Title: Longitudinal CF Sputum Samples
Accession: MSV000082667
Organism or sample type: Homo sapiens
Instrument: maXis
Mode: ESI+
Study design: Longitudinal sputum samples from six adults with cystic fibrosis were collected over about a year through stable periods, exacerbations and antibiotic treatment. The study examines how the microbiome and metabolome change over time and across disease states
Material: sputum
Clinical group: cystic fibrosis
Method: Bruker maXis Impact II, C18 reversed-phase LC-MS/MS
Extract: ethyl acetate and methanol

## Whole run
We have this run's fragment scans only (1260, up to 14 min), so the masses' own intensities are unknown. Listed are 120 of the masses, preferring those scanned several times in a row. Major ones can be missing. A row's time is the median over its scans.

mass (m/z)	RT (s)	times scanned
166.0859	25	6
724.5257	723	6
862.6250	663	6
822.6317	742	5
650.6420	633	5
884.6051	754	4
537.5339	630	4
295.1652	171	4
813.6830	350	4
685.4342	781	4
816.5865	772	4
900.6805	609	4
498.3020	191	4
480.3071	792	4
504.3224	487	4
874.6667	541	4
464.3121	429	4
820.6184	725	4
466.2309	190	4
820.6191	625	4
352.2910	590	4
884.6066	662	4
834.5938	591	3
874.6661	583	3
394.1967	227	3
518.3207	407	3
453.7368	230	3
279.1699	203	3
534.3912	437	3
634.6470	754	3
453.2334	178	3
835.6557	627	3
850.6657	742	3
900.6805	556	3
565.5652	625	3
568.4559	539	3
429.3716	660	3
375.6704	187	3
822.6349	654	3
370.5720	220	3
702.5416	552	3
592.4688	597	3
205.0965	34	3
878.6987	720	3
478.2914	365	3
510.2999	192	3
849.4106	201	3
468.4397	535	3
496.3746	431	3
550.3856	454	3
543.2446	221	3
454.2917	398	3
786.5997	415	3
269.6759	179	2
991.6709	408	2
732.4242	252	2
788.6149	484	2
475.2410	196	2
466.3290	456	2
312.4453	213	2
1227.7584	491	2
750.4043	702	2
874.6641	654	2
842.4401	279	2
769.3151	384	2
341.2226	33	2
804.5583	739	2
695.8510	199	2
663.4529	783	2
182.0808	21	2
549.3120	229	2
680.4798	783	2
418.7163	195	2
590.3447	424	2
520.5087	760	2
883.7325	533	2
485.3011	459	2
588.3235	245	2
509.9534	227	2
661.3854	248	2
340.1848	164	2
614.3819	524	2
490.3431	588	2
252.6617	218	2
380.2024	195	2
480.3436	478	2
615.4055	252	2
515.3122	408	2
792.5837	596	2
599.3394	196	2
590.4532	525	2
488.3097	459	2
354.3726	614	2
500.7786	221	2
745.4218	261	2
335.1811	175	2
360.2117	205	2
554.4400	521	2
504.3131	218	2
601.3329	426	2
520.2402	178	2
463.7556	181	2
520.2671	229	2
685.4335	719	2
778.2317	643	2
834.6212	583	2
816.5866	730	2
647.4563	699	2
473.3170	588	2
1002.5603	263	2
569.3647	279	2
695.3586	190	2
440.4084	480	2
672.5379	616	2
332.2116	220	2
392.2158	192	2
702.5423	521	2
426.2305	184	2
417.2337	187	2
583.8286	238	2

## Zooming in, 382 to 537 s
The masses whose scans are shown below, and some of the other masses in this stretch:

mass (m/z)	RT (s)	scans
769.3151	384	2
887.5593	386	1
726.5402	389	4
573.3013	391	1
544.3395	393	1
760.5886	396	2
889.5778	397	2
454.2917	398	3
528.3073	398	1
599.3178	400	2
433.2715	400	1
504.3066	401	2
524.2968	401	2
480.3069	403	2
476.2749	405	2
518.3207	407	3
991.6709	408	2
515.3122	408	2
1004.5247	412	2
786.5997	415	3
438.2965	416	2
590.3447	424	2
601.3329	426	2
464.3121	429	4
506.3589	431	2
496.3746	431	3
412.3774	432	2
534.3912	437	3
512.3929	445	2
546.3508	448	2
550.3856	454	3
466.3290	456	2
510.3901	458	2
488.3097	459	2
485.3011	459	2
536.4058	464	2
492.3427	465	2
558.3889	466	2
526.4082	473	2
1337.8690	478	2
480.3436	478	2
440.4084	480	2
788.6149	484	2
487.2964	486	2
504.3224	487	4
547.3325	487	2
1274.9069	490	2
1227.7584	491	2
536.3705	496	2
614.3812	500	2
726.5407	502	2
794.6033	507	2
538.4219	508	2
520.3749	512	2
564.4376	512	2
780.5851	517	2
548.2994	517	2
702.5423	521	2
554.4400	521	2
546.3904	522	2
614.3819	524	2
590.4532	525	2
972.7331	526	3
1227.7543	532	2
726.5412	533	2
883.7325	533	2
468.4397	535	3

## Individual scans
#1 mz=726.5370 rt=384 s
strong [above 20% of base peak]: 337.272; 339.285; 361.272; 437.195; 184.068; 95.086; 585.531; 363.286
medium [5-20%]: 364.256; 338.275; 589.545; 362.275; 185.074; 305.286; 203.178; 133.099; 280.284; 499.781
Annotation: A weak lead: PE O-34:1, C39H78NO7P, [M+Na]+. Another ion of the same compound would help confirm this.
Peak assignments:
- 363.286: C21H40NaO3+
- 361.272: C23H37O3+
- 339.285: C19H40NaO3+
- 337.272: C21H37O3+

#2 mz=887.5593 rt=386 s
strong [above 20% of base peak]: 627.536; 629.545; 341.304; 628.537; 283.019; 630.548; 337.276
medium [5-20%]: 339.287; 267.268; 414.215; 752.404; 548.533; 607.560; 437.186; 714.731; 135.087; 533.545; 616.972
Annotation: Ion formula probably C47H84O13P+. This scan alone may not settle the call.

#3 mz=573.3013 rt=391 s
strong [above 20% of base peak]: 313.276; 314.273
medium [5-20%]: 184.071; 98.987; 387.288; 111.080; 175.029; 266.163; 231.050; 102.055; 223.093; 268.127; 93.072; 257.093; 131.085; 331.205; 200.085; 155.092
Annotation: Ion formula probably C25H50O12P+. This scan alone may not settle the call.

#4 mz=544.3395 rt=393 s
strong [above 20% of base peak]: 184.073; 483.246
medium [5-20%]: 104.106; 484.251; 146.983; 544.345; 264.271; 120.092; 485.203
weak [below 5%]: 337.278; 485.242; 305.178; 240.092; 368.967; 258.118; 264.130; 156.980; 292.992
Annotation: A weak lead: LPC 20:4, C28H50NO7P, [M+H]+.
Peak assignments:
- 544.345: C28H51NO7P+ (precursor)
- 146.983: C4H4O4P+

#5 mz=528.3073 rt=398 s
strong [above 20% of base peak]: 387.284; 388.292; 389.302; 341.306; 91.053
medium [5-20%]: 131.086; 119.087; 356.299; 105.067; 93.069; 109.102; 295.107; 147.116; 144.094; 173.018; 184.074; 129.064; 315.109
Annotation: The ion is C27H47NO7P+.

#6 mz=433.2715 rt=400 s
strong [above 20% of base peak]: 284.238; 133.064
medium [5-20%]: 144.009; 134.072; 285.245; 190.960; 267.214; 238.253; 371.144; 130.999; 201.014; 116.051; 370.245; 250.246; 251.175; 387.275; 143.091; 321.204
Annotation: No formula scored well. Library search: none.

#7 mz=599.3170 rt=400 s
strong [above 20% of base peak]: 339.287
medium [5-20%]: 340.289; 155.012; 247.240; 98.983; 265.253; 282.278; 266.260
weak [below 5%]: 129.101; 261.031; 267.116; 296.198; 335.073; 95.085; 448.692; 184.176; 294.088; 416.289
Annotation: The ion is C27H52O12P+.

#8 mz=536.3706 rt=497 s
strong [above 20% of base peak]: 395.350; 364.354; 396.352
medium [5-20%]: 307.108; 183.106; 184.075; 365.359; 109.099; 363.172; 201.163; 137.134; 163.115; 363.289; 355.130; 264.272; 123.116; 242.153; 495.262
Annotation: The ion is C27H55NO7P+.

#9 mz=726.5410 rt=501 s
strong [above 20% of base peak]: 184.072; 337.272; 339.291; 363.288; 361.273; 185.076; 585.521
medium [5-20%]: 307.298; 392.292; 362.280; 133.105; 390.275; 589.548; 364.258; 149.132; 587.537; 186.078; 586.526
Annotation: Ion formula probably C41H77NO7P+. Likely class: Glycerophospholipids.
Peak assignments:
- 587.537: C39H71O3+
- 585.521: C39H69O3+
- 390.275: C20H41NO4P+
- 364.258: C22H36O4+•
- 363.288: C23H39O3+
- 362.280: C19H41NO3P+
- 361.273: C23H37O3+
- 339.291: C24H37N+•
- 337.272: C21H37O3+
- 307.298: C21H39O+
- 149.132: C11H17+

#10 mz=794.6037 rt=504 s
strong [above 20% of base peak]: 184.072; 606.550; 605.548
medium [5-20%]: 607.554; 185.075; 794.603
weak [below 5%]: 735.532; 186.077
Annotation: A weak lead: PC O-38:5, C46H84NO7P, [M+H]+. This scan alone may not settle the call.
Peak assignments:
- 735.532: C43H76O7P+ (loss of C3H9N)
- 605.548: C39H73O4+

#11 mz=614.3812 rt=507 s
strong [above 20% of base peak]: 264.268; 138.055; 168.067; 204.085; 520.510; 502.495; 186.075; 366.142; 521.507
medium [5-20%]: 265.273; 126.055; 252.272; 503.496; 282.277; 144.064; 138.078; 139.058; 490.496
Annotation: Fragments with one fitting formula: 138.055 C7H8NO2+, 126.055 C6H8NO2+. No formula scored well. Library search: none.

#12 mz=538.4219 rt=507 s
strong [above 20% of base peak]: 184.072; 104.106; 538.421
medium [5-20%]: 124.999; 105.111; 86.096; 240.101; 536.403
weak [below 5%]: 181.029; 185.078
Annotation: A weak lead: LPC O-20:0, C28H60NO6P, [M+H]+.
Peak assignments:
- 538.421: C28H61NO6P+ (precursor)
- 124.999: C2H6O4P+
- 104.106: C5H14NO+
- 86.096: C5H12N+

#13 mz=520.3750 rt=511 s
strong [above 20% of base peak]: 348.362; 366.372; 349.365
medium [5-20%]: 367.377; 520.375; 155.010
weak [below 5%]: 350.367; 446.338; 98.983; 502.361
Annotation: Probably LPE O-22:2, C27H54NO6P, as [M+H]+.
Peak assignments:
- 520.375: C27H55NO6P+ (precursor)
- 446.338: C24H49NO4P+ (loss of C3H6O2)
- 366.372: C24H48NO+
- 348.362: C24H46N+
- 155.010: C3H8O5P+

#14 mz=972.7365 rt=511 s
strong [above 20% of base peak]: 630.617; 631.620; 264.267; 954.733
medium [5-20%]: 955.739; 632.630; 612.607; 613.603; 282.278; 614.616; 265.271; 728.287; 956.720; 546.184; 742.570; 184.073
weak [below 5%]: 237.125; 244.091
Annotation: Probably Hex2Cer 42:2;O2, C54H101NO13, as [M+H]+. This scan alone may not settle the call.
Peak assignments:
- 632.630: C42H82NO2+
- 630.617: C42H80NO2+
- 612.607: C42H78NO+
- 282.278: C18H36NO+
- 264.267: C18H34N+

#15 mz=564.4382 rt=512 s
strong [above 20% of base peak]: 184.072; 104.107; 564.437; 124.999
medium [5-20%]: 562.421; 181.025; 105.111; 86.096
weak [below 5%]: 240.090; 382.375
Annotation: The ion is C30H63NO6P+.

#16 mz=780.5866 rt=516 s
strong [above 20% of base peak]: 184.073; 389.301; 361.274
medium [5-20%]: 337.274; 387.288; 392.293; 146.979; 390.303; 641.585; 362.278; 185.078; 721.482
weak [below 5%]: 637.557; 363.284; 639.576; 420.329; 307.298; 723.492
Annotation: Ion formula probably C45H83NO7P+.
Peak assignments:
- 641.585: C43H77O3+
- 392.293: C27H38NO+
- 387.288: C25H39O3+
- 361.274: C23H37O3+
- 337.274: C21H37O3+
- 307.298: C21H39O+

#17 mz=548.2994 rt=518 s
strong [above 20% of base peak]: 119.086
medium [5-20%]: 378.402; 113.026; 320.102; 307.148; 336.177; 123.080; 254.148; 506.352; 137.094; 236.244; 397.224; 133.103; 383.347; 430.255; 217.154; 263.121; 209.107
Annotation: Fragments with one fitting formula: 123.080 C8H11O+. No formula scored well. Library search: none.

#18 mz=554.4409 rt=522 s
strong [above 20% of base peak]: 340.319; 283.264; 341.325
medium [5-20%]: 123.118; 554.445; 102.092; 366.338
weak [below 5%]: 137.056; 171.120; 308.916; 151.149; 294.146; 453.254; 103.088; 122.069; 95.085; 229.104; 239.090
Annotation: The ion is C32H60NO6+. Likely class: Fatty Acyls. This scan alone may not settle the call.
Peak assignments:
- 554.445: C32H60NO6+ (precursor)
- 340.319: C21H42NO2+
- 283.264: C18H35O2+
- 151.149: C11H19+
- 95.085: C7H11+

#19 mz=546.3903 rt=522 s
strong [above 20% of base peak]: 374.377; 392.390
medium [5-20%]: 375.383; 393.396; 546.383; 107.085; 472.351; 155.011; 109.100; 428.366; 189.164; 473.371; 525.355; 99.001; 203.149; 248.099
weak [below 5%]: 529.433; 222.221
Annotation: A weak lead: PE O-24:1, C29H58NO7P, [M+H-H2O]+.
Peak assignments:
- 374.377: C26H48N+
- 222.221: C15H28N+
- 109.100: C8H13+
- 107.085: C8H11+

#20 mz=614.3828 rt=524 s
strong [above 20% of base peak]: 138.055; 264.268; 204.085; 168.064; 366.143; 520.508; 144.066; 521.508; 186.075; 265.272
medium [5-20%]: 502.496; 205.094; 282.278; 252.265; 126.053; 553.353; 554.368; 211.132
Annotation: Fragments with one fitting formula: 144.066 C6H10NO3+, 138.055 C7H8NO2+. No formula scored well. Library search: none.

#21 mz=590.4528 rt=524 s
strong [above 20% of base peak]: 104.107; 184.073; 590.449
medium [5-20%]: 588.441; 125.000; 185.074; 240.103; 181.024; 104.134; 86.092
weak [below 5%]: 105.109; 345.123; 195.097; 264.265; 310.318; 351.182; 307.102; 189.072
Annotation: A weak lead: LPC O-24:2, C32H64NO6P, [M+H]+. This scan alone may not settle the call.
Peak assignments:
- 590.449: C32H65NO6P+ (precursor)
- 125.000: C2H6O4P+
- 104.107: C5H14NO+

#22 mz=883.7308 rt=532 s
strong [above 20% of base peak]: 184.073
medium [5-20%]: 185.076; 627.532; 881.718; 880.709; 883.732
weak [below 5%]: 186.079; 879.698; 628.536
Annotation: Ion formula probably C52H101NO7P+. The selected precursor is its M+1 isotope peak.

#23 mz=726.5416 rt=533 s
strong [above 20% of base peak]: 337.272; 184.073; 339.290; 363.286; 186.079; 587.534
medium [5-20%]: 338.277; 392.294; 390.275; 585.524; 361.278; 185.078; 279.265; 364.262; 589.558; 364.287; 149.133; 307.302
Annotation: Ion formula probably C41H77NO7P+.
Peak assignments:
- 585.524: C39H69O3+
- 392.294: C27H38NO+
- 390.275: C20H41NO4P+
- 339.290: C24H37N+•
- 337.272: C21H37O3+

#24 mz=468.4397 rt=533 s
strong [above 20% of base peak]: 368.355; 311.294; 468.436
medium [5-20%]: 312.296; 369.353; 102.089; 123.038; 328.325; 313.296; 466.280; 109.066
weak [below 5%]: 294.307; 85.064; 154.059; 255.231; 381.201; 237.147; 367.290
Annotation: The ion is C29H58NO3+. This scan alone may not settle the call.

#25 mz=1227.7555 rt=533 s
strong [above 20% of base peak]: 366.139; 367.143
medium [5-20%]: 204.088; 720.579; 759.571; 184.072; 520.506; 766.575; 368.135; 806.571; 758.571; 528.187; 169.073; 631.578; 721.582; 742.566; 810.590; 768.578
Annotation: Likely formula C60H110N2O23 ([M+H]+, ion C60H111N2O23+).
Peak assignments:
- 810.590: C42H84NO13+
- 768.578: C40H82NO12+
- 759.571: C41H79N2O10+
- 742.566: C38H80NO12+
- 721.582: C40H81O10+
- 366.139: C14H24NO10+
Structure candidates for C60H110N2O23 [M+H]+, most likely first:
- Gb4Cer d18:1/16:0, CCCCCCCCCCCCCC=CC(O)C(COC1OC(CO)C(OC2OC(CO)C(OC3OC(CO)C(O)C(OC4OC(CO)C(O)C(O)C4NC(C)=O)C3O)C(O)C2O)C(O)C1O)NC(=O)CCCCCCCCCCCCCCC: 0.10
- GA1 d18:1/16:0, CCCCCCCCCCCCCC=CC(O)C(COC1OC(CO)C(OC2OC(CO)C(OC3OC(CO)C(O)C(OC4OC(CO)C(O)C(O)C4O)C3NC(C)=O)C(O)C2O)C(O)C1O)NC(=O)CCCCCCCCCCCCCCC: 0.08
- GA1 d18:0/28:5, CCCCCCC=CCCCCCCCC(=O)NC(COC1OC(CO)C(OC2OC(CO)C(OC3OC(CO)C(O)C(OC4OC(CO)C(O)C(O)C4O)C3NC(C)=O)C(O)C2O)C(O)C1O)C(O)CCCCCCCCCCCCCCC: 0.06
- GA1 d18:0/32:6, CCCCCCCCCC=CCCCCC(=O)NC(COC1OC(CO)C(OC2OC(CO)C(OC3OC(CO)C(O)C(OC4OC(CO)C(O)C(O)C4O)C3NC(C)=O)C(O)C2O)C(O)C1O)C(O)CCCCCCCCCCCCCCC: 0.05
- GA1 d20:0/14:1, CCCCC=CCCCCCCCC(=O)NC(COC1OC(CO)C(OC2OC(CO)C(OC3OC(CO)C(O)C(OC4OC(CO)C(O)C(O)C4O)C3NC(C)=O)C(O)C2O)C(O)C1O)C(O)CCCCCCCCCCCCCCCCC: 0.05
- something else: 0.66

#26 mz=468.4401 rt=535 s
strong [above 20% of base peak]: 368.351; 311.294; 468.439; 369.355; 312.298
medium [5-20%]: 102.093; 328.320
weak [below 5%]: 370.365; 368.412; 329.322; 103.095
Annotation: [M+H]+ of C29H57NO3; a weak lead is CCCCCCCCCCCCCCCCCC(=O)OCCN1C(C)(C)CC(O)CC1(C)C or something close to it. Likely class: Fatty Acyls. This scan alone may not settle the call.
Peak assignments:
- 468.439: C29H58NO3+ (precursor)
- 368.351: C23H46NO2+
- 328.320: C20H42NO2+
- 311.294: C20H39O2+

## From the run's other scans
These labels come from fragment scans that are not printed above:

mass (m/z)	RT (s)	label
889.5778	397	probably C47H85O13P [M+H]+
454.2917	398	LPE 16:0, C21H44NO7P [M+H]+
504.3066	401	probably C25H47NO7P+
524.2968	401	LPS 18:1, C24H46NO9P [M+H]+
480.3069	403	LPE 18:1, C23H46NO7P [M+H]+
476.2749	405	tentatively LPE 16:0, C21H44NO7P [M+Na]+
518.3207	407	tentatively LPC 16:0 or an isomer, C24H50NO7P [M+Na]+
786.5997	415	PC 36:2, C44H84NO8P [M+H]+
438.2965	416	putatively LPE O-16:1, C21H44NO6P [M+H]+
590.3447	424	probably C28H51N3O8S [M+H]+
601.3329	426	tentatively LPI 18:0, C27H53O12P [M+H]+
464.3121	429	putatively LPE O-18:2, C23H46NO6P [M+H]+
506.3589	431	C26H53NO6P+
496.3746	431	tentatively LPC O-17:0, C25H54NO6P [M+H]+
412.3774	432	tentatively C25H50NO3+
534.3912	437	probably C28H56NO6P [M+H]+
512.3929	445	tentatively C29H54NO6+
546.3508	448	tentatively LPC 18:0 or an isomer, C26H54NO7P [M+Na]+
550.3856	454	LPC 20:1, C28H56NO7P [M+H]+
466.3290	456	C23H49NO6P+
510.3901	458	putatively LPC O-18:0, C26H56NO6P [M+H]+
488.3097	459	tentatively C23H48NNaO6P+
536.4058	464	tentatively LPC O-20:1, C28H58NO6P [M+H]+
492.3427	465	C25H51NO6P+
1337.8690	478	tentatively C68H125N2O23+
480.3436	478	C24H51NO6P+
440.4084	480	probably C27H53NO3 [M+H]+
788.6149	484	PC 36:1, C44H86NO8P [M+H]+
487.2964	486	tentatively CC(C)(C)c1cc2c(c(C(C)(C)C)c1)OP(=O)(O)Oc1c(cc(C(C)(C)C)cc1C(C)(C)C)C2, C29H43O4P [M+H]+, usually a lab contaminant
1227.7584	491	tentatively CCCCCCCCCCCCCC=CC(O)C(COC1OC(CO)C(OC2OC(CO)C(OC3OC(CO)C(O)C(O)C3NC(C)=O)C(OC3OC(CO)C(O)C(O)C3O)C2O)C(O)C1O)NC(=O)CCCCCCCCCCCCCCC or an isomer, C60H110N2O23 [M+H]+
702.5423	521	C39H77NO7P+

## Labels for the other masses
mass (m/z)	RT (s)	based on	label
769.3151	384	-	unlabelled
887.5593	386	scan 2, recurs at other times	tentatively C47H84O13P+ (perhaps background, or a peak's tail)
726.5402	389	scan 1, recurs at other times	tentatively PE O-34:1, C39H78NO7P [M+Na]+ (perhaps background, or a peak's tail)
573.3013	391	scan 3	tentatively C25H50O12P+
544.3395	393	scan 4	tentatively LPC 20:4, C28H50NO7P [M+H]+
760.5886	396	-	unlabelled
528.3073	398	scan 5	probably C27H47NO7P+
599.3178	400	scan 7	probably C27H52O12P+
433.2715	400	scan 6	unlabelled
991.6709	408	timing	probably [2M+H]+ of the molecule that gives 518.3207 (tentatively LPC 16:0 or an isomer)
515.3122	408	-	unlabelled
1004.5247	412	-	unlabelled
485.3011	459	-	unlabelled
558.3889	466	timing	probably [M+Na]+ of the molecule that gives 536.4058 (tentatively LPC O-20:1)
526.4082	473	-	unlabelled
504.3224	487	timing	probably [M+NH4]+ of the molecule that gives 487.2964 (C29H43O4P), usually a lab contaminant
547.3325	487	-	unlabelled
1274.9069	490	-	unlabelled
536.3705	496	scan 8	probably C27H55NO7P+
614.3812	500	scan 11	unlabelled
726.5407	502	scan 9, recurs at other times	tentatively C41H77NO7P+ (perhaps background, or a peak's tail)
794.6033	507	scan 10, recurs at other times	tentatively PC O-38:5, C46H84NO7P [M+H]+ (perhaps background, or a peak's tail)
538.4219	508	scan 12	tentatively LPC O-20:0, C28H60NO6P [M+H]+
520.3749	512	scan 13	likely LPE O-22:2, C27H54NO6P [M+H]+
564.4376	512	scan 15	probably C30H63NO6P+
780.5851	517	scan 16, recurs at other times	tentatively C45H83NO7P+ (perhaps background, or a peak's tail)
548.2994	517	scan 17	unlabelled
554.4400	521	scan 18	probably C32H60NO6+
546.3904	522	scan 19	tentatively PE O-24:1, C29H58NO7P [M+H-H2O]+
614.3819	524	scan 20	unlabelled
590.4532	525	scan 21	tentatively LPC O-24:2, C32H64NO6P [M+H]+
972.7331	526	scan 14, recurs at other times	likely Hex2Cer 42:2;O2, C54H101NO13 [M+H]+ (perhaps background, or a peak's tail)
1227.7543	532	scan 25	probably C60H110N2O23 [M+H]+
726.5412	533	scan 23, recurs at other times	tentatively C41H77NO7P+ (perhaps background, or a peak's tail)
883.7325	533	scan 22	perhaps an isotope peak of C52H101NO7P+
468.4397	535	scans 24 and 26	tentatively CCCCCCCCCCCCCCCCCC(=O)OCCN1C(C)(C)CC(O)CC1(C)C or an isomer, C29H57NO3 [M+H]+, usually a lab contaminant

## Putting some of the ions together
- At 407 s, 2 masses probably come from one molecule, tentatively LPC 16:0 or an isomer (C24H50NO7P): 518.3207 [M+Na]+ and 991.6709 [2M+H]+.
- At 464 s, 2 masses probably come from one molecule, tentatively LPC O-20:1 (C28H58NO6P): 536.4058 [M+H]+ and 558.3889 [M+Na]+.
- At 486 s, 2 masses probably come from one molecule, tentatively CC(C)(C)c1cc2c(c(C(C)(C)C)c1)OP(=O)(O)Oc1c(cc(C(C)(C)C)cc1C(C)(C)C)C2 (C29H43O4P), usually a lab contaminant: 487.2964 [M+H]+ and 504.3224 [M+NH4]+.